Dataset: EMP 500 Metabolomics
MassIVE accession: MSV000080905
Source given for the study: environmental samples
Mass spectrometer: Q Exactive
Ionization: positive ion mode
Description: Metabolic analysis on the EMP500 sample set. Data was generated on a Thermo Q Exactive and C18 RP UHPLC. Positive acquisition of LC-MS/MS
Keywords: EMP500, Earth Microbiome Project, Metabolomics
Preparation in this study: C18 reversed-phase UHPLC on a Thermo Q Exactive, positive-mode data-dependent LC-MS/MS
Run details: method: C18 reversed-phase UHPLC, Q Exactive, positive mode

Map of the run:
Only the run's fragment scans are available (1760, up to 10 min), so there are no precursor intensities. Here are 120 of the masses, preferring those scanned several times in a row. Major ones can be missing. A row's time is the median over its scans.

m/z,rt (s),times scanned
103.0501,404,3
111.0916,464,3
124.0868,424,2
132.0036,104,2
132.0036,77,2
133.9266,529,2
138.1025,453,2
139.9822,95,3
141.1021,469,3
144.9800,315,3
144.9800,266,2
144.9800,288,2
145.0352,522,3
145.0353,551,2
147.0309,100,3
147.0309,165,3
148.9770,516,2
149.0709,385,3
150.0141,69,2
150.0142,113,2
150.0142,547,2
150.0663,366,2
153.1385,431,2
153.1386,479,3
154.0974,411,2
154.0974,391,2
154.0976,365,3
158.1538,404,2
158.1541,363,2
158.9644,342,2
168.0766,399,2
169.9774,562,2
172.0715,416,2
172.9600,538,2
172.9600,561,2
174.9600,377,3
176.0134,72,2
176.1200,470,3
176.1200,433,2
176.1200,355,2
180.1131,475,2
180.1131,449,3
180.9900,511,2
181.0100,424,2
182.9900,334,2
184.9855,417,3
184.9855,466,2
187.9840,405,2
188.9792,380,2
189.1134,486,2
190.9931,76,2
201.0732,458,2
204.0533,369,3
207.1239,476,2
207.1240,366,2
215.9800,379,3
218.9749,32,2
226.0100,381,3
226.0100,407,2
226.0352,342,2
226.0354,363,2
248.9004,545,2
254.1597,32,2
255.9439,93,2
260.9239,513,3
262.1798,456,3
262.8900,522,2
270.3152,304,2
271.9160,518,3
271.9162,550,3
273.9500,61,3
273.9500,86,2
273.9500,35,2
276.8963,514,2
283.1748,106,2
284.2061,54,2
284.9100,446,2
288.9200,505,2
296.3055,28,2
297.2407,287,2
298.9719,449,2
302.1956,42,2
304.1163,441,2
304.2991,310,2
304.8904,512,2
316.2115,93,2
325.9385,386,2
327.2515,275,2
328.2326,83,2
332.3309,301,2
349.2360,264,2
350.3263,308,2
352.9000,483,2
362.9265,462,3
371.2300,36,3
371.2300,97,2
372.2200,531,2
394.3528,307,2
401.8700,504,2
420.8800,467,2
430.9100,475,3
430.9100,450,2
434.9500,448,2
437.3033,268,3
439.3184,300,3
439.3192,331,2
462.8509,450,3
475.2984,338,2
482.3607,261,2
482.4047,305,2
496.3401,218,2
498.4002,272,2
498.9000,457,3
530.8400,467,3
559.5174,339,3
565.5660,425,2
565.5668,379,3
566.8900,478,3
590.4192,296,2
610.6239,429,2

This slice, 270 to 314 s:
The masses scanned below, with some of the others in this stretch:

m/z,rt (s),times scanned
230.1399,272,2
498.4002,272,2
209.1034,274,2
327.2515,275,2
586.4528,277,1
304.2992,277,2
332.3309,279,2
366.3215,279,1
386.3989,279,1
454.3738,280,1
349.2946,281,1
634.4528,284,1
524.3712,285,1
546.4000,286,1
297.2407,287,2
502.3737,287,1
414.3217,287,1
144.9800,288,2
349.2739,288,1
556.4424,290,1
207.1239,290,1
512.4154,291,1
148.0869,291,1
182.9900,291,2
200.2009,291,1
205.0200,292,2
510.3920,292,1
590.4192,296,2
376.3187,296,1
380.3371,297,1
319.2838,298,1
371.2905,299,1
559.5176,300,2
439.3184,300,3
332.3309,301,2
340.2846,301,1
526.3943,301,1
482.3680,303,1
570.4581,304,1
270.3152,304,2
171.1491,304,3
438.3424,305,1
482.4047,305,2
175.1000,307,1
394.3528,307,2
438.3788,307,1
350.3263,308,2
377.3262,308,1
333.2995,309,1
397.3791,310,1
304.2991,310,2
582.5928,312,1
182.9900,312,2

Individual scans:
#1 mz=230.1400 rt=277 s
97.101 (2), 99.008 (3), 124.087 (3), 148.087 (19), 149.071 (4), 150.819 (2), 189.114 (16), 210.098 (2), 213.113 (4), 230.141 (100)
The ion is C12H16N5+.
Peak formulas, by exact mass:
97.101 = C7H13+ (C5H3N5 lost)
124.087 = C6H10N3+ (C6H6N2 lost)
148.087 = C8H10N3+ (C4H6N2 lost)
189.114 = C10H13N4+ (C2H3N lost)
213.113 = C12H13N4+ (NH3 lost)
230.141 = C12H16N5+ precursor

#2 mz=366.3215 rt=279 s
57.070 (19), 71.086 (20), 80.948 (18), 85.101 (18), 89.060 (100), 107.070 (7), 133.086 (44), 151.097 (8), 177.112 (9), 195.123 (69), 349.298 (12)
Likely formula C19H40O5 ([M+NH4]+, ion C19H44NO5+).
Peak formulas, by exact mass:
57.070 = C4H9+
71.086 = C5H11+
85.101 = C6H13+
107.070 = C4H11O3+
151.097 = C6H15O4+
195.123 = C8H19O5+ (C11H25N lost)
Structure candidates for C19H40O5 [M+NH4]+, most likely first:
2-[2-[2-(2-undecoxyethoxy)ethoxy]ethoxy]ethanol, CCCCCCCCCCCOCCOCCOCCOCCO (49%)
none of these (51%)

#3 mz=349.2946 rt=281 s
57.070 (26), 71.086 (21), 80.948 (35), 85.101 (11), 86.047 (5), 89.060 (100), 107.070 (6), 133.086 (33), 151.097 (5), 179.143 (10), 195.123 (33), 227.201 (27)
Comes out with scan 2, and the two masses fit one molecule, C19H40O5, as [M+NH4]+ there and [M+H]+ here. [M+H]+ of C19H40O5; a weak lead is 2-[2-[2-(2-undecoxyethoxy)ethoxy]ethoxy]ethanol, CCCCCCCCCCCOCCOCCOCCOCCO or something close to it. Class: Organooxygen compounds.
Peak formulas, by exact mass:
57.070 = C4H9+
71.086 = C5H11+
85.101 = C6H13+
107.070 = C4H11O3+
151.097 = C6H15O4+ (C13H26O lost)
179.143 = C12H19O+
195.123 = C8H19O5+ (C11H22 lost)

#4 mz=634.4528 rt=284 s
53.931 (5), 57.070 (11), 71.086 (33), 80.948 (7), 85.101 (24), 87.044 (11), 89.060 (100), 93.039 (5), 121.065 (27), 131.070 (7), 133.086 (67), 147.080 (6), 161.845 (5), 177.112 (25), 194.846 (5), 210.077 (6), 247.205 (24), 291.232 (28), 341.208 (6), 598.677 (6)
Tentative: Nonoxynol-9 (C33H60O10, [M+NH4]+), CCCCCCCCCc1ccc(OCCOCCOCCOCCOCCOCCOCCOCCOCCO)cc1, or a close isomer.
Peak formulas, by exact mass:
57.070 = C4H9+
71.086 = C5H11+
85.101 = C6H13+
87.044 = C4H7O2+
89.060 = C4H9O2+
121.065 = C8H9O+
131.070 = C6H11O3+
133.086 = C6H13O3+
147.080 = C10H11O+
177.112 = C8H17O4+
247.205 = C17H27O+
291.232 = C19H31O2+

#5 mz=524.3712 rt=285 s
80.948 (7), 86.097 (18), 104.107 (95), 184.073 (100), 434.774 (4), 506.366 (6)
[M+H]+ of LPC 18:0, C26H54NO7P (rule-based lipid annotation). The spectrum gives chain length, not branching or attachment site.
Peak formulas, by exact mass:
86.097 = C5H12N+
104.107 = C5H14NO+
184.073 = C5H15NO4P+

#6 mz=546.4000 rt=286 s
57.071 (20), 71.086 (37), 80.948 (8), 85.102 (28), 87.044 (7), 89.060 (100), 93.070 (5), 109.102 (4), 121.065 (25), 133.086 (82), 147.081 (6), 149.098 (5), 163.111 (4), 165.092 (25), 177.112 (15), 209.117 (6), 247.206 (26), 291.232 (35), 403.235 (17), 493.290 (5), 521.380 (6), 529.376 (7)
Level 3: related to the [M+NH4]+ ion of Nonoxynol-9, CCCCCCCCCc1ccc(OCCOCCOCCOCCOCCOCCOCCOCCOCCO)cc1, with -C4H8O2 (-88.0524 Da). So [M+NH4]+ of C29H52O8. Treat the relationship as a lead only.
Peak formulas, by exact mass:
57.071 = C4H9+
71.086 = C5H11+
85.102 = C6H13+
87.044 = C4H7O2+
93.070 = C7H9+
121.065 = C8H9O+
147.081 = C10H11O+
165.092 = C10H13O2+
209.117 = C12H17O3+
247.206 = C17H27O+
291.232 = C19H31O2+

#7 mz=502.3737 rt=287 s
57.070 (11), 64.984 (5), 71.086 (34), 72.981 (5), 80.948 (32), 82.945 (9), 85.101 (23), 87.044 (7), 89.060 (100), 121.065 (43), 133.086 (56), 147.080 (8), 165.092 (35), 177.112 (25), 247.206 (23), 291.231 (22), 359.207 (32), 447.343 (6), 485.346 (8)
The ion is C27H52NO7+. Class: Benzene and substituted derivatives.
Peak formulas, by exact mass:
57.070 = C4H9+
71.086 = C5H11+
85.101 = C6H13+
87.044 = C4H7O2+
121.065 = C8H9O+
147.080 = C10H11O+
165.092 = C10H13O2+
247.206 = C17H27O+
359.207 = C18H31O7+ (C9H21N lost)
485.346 = C27H49O7+ (NH3 lost)

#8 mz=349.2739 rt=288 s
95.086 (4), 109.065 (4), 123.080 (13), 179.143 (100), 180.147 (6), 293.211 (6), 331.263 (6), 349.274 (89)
The ion is C22H37O3+.
Peak formulas, by exact mass:
95.086 = C7H11+
109.065 = C7H9O+
123.080 = C8H11O+
179.143 = C12H19O+ (C10H18O2 lost)
293.211 = C18H29O3+ (C4H8 lost)
331.263 = C22H35O2+ (H2O lost)
349.274 = C22H37O3+ precursor

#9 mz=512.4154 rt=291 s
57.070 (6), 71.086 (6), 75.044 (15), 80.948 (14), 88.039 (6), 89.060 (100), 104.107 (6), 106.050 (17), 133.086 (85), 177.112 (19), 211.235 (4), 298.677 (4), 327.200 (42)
Likely formula C26H54O8 ([M+NH4]+, ion C26H58NO8+). Class: Organooxygen compounds.
Peak formulas, by exact mass:
57.070 = C4H9+
71.086 = C5H11+
75.044 = C3H7O2+
89.060 = C4H9O2+
133.086 = C6H13O3+
177.112 = C8H17O4+
327.200 = C14H31O8+ (C12H27N lost)

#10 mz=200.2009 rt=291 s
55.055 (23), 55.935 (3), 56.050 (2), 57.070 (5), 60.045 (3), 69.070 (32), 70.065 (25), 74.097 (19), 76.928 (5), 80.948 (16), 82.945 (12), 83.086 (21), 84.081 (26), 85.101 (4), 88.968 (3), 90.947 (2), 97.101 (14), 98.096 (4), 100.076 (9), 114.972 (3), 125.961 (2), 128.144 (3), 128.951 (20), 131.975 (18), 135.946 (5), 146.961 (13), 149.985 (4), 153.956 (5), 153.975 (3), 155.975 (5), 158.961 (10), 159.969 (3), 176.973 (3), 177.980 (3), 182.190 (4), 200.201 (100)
Likely formula C12H25NO ([M+H]+, ion C12H26NO+).
Peak formulas, by exact mass:
55.055 = C4H7+ (C8H19NO lost)
56.050 = C3H6N+ (C9H20O lost)
57.070 = C4H9+ (C8H17NO lost)
60.045 = C2H6NO+ (C10H20 lost)
69.070 = C5H9+ (C7H17NO lost)
70.065 = C4H8N+ (C8H18O lost)
74.097 = C4H12N+ (C8H14O lost)
83.086 = C6H11+ (C6H15NO lost)
84.081 = C5H10N+ (C7H16O lost)
85.101 = C6H13+ (C6H13NO lost)
97.101 = C7H13+ (C5H13NO lost)
98.096 = C6H12N+ (C6H14O lost)
100.076 = C5H10NO+ (C7H16 lost)
128.144 = C8H18N+ (C4H8O lost)
182.190 = C12H24N+ (H2O lost)
200.201 = C12H26NO+ precursor

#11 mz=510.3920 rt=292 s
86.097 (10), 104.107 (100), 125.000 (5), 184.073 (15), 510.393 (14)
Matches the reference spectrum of LPC O-18:0: C26H56NO6P, ion [M+H]+.
Peak formulas, by exact mass:
86.097 = C5H12N+
104.107 = C5H14NO+
125.000 = C2H6O4P+
184.073 = C5H15NO4P+
510.393 = C26H57NO6P+ precursor

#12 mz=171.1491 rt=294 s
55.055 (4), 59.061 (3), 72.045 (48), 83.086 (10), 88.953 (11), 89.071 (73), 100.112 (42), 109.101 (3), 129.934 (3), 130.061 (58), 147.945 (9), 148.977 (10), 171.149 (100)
Likely formula C9H18N2O ([M+H]+, ion C9H19N2O+).
Peak formulas, by exact mass:
55.055 = C4H7+ (C5H12N2O lost)
59.061 = C2H7N2+ (C7H12O lost)
72.045 = C3H6NO+ (C6H13N lost)
83.086 = C6H11+ (C3H8N2O lost)
89.071 = C3H9N2O+ (C6H10 lost)
100.112 = C6H14N+ (C3H5NO lost)
109.101 = C8H13+ (CH6N2O lost)
171.149 = C9H19N2O+ precursor

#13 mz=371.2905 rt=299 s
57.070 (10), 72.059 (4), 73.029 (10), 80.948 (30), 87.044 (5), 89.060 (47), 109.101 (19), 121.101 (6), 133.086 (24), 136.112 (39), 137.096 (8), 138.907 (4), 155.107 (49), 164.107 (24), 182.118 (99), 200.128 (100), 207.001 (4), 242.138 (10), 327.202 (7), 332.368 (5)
Likely formula C20H35NO4 ([M+NH4]+, ion C20H39N2O4+).
Peak formulas, by exact mass:
57.070 = C4H9+
73.029 = C3H5O2+
87.044 = C4H7O2+
109.101 = C8H13+
121.101 = C9H13+
136.112 = C9H14N+
137.096 = C9H13O+
155.107 = C9H15O2+
164.107 = C10H14NO+
182.118 = C10H16NO2+ (C10H23NO2 lost)
200.128 = C10H18NO3+ (C10H21NO lost)
242.138 = C12H20NO4+ (C8H19N lost)

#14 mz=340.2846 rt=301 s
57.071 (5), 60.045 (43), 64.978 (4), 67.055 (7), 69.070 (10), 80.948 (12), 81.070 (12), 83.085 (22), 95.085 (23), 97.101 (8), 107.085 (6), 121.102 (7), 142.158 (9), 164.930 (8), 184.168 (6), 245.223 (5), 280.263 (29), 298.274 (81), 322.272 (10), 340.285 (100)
The ion is C20H38NO3+.
Peak formulas, by exact mass:
57.071 = C4H9+
60.045 = C2H6NO+
67.055 = C5H7+
69.070 = C5H9+
81.070 = C6H9+
83.085 = C6H11+
95.085 = C7H11+
97.101 = C7H13+
107.085 = C8H11+
121.102 = C9H13+
142.158 = C9H20N+ (C11H18O3 lost)
280.263 = C18H34NO+ (C2H4O2 lost)
298.274 = C18H36NO2+ (C2H2O lost)
340.285 = C20H38NO3+ precursor

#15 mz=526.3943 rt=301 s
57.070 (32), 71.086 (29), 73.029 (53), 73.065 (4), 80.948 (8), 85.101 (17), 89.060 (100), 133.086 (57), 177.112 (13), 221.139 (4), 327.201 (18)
Likely formula C26H52O9 ([M+NH4]+, ion C26H56NO9+).
Peak formulas, by exact mass:
57.070 = C4H9+
71.086 = C5H11+
73.029 = C3H5O2+
73.065 = C4H9O+
85.101 = C6H13+
89.060 = C4H9O2+
133.086 = C6H13O3+
177.112 = C8H17O4+
221.139 = C10H21O5+
327.201 = C14H31O8+ (C12H25NO lost)
Structure candidates for C26H52O9 [M+NH4]+, most likely first:
CCCCCCCCCCCOCCOCCOCCOCCOCCOCCOCCOC=O (in silico) (9%)
CCCCCCCCCCCC(=O)OCCOCCOCCOCCOCCOCCOCCO (6%)
none of these (85%)

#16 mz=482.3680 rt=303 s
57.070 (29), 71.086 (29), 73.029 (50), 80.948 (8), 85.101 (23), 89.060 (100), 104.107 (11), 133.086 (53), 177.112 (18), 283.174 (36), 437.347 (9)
Likely formula C24H48O8 ([M+NH4]+, ion C24H52NO8+).
Peak formulas, by exact mass:
57.070 = C4H9+
71.086 = C5H11+
73.029 = C3H5O2+
85.101 = C6H13+
89.060 = C4H9O2+
133.086 = C6H13O3+
177.112 = C8H17O4+
283.174 = C12H27O7+ (C12H25NO lost)
437.347 = C23H49O7+ (CH3NO lost)
Structure candidates for C24H48O8 [M+NH4]+, most likely first:
CCCCCCCCCCCOCCOCCOCCOCCOCCOCCOC=O (in silico) (6%)
CCCCCCCCCCCC(=O)OCCOCCOCCOCCOCCOCCO (4%)
none of these (90%)

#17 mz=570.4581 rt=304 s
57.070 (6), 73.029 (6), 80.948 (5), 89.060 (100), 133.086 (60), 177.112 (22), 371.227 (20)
Likely formula C29H60O9 ([M+NH4]+, ion C29H64NO9+).
Peak formulas, by exact mass:
57.070 = C4H9+
73.029 = C3H5O2+
89.060 = C4H9O2+
133.086 = C6H13O3+
177.112 = C8H17O4+
371.227 = C16H35O9+ (C13H29N lost)
Structure candidates for C29H60O9 [M+NH4]+, most likely first:
CCCCCCCCCCCC(C)OCCOCCOCCOCCOCCOCCOCCOCCO (26%)
CCCCCCCCCCCCCOCCOCCOCCOCCOCCOCCOCCOCCO (14%)
CCCCCCCCCCC(CC)OCCOCCOCCOCCOCCOCCOCCOCCO (in silico) (4%)
CCCCCCC(CCCCCC)OCCOCCOCCOCCOCCOCCOCCOCCO (in silico) (3%)
none of these (53%)

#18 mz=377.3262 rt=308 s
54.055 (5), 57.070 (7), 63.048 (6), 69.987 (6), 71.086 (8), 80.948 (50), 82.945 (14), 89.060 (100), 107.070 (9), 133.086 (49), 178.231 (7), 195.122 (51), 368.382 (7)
[M+H]+ of C21H44O5; a weak lead is 2-[2-[2-(2-tridecoxyethoxy)ethoxy]ethoxy]ethanol, CCCCCCCCCCCCCOCCOCCOCCOCCO or something close to it. Class: Organooxygen compounds.
Peak formulas, by exact mass:
57.070 = C4H9+
71.086 = C5H11+
107.070 = C4H11O3+
195.122 = C8H19O5+ (C13H26 lost)

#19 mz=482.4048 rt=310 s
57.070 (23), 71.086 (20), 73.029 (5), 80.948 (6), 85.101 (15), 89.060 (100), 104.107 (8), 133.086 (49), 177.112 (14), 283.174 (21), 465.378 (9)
Likely formula C25H52O7 ([M+NH4]+, ion C25H56NO7+).
Peak formulas, by exact mass:
57.070 = C4H9+
71.086 = C5H11+
73.029 = C3H5O2+
85.101 = C6H13+
465.378 = C25H53O7+ (NH3 lost)

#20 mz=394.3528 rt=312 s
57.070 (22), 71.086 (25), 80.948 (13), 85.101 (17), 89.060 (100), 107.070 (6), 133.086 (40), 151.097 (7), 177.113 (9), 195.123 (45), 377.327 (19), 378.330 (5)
Elutes with scan 18, and the two masses fit one molecule, C21H44O5, as [M+H]+ there and [M+NH4]+ here. That would make the ion C21H48NO5+.
Peak formulas, by exact mass:
57.070 = C4H9+
71.086 = C5H11+
85.101 = C6H13+
107.070 = C4H11O3+
151.097 = C6H15O4+
195.123 = C8H19O5+ (C13H29N lost)
377.327 = C21H45O5+ (NH3 lost)

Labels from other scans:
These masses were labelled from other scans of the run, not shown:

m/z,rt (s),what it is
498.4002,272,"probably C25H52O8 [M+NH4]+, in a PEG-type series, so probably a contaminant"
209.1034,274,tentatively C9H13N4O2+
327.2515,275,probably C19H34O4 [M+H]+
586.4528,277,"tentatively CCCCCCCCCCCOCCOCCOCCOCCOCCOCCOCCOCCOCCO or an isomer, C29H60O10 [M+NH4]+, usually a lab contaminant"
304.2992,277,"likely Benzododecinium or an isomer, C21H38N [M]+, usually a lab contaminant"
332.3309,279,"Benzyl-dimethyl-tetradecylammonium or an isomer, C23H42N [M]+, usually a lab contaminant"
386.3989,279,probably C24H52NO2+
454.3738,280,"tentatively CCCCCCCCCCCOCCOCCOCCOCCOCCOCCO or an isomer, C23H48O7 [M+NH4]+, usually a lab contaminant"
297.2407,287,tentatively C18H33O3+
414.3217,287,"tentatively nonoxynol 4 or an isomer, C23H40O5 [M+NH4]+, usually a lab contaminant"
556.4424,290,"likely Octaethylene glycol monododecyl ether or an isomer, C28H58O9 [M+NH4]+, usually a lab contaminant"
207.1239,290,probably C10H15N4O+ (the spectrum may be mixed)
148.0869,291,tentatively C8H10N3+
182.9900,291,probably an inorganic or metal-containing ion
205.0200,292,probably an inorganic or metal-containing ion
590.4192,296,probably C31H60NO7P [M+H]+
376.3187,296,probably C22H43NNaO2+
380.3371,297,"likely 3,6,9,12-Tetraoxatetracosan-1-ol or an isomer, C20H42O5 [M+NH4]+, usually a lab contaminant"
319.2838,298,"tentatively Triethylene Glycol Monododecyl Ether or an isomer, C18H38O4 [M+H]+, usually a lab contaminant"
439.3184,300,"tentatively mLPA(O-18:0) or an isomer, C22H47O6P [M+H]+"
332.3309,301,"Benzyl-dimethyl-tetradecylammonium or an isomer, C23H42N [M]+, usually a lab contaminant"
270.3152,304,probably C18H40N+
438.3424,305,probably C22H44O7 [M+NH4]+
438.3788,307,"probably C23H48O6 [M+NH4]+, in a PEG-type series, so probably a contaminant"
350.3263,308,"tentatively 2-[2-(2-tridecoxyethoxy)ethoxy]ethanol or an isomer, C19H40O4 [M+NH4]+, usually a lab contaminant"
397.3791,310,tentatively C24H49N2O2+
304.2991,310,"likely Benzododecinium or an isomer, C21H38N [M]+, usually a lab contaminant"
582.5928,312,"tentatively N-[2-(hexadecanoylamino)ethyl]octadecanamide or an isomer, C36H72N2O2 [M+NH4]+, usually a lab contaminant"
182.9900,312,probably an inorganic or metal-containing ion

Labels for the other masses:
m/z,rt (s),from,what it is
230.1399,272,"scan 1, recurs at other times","C12H16N5+ (perhaps background, or a peak's tail)"
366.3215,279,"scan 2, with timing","probably [M+NH4]+ of the molecule that gives 349.2946 (C19H40O5), usually a lab contaminant"
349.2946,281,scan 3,"tentatively 2-[2-[2-(2-undecoxyethoxy)ethoxy]ethoxy]ethanol or an isomer, C19H40O5 [M+H]+, usually a lab contaminant"
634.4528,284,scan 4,"tentatively Nonoxynol-9 or an isomer, C33H60O10 [M+NH4]+, usually a lab contaminant"
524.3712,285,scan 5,"LPC 18:0, C26H54NO7P [M+H]+"
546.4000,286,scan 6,probably C29H52O8 [M+NH4]+
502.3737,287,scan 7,C27H52NO7+
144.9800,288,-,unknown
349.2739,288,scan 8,C22H37O3+
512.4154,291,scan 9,probably C26H54O8 [M+NH4]+
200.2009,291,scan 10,probably C12H25NO [M+H]+
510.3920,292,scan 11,"putatively LPC O-18:0, C26H56NO6P [M+H]+"
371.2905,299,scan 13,probably C20H35NO4 [M+NH4]+
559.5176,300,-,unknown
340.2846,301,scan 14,C20H38NO3+
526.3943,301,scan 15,probably C26H52O9 [M+NH4]+
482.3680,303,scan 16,probably C24H48O8 [M+NH4]+
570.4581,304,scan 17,"probably C29H60O9 [M+NH4]+, in a PEG-type series, so probably a contaminant"
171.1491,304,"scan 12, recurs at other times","probably C9H18N2O [M+H]+ (perhaps background, or a peak's tail)"
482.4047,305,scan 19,"probably C25H52O7 [M+NH4]+, in a PEG-type series, so probably a contaminant"
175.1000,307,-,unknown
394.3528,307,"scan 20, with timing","probably [M+NH4]+ of the molecule that gives 377.3262 (C21H44O5), usually a lab contaminant"
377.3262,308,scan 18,"tentatively 2-[2-[2-(2-tridecoxyethoxy)ethoxy]ethoxy]ethanol or an isomer, C21H44O5 [M+H]+, usually a lab contaminant"
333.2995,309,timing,"probably [M+H]+ of the molecule that gives 350.3263 (tentatively 2-[2-(2-tridecoxyethoxy)ethoxy]ethanol or an isomer), usually a lab contaminant"

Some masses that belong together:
- At 281 s, 2 masses probably come from one molecule, tentatively 2-[2-[2-(2-undecoxyethoxy)ethoxy]ethoxy]ethanol or an isomer (C19H40O5), usually a lab contaminant: 349.2946 [M+H]+ and 366.3215 [M+NH4]+.
- At 308 s, 2 masses probably come from one molecule, tentatively 2-[2-(2-tridecoxyethoxy)ethoxy]ethanol or an isomer (C19H40O4), usually a lab contaminant: 350.3263 [M+NH4]+ and 333.2995 [M+H]+.
- At 308 s, 2 masses probably come from one molecule, tentatively 2-[2-[2-(2-tridecoxyethoxy)ethoxy]ethoxy]ethanol or an isomer (C21H44O5), usually a lab contaminant: 377.3262 [M+H]+ and 394.3528 [M+NH4]+.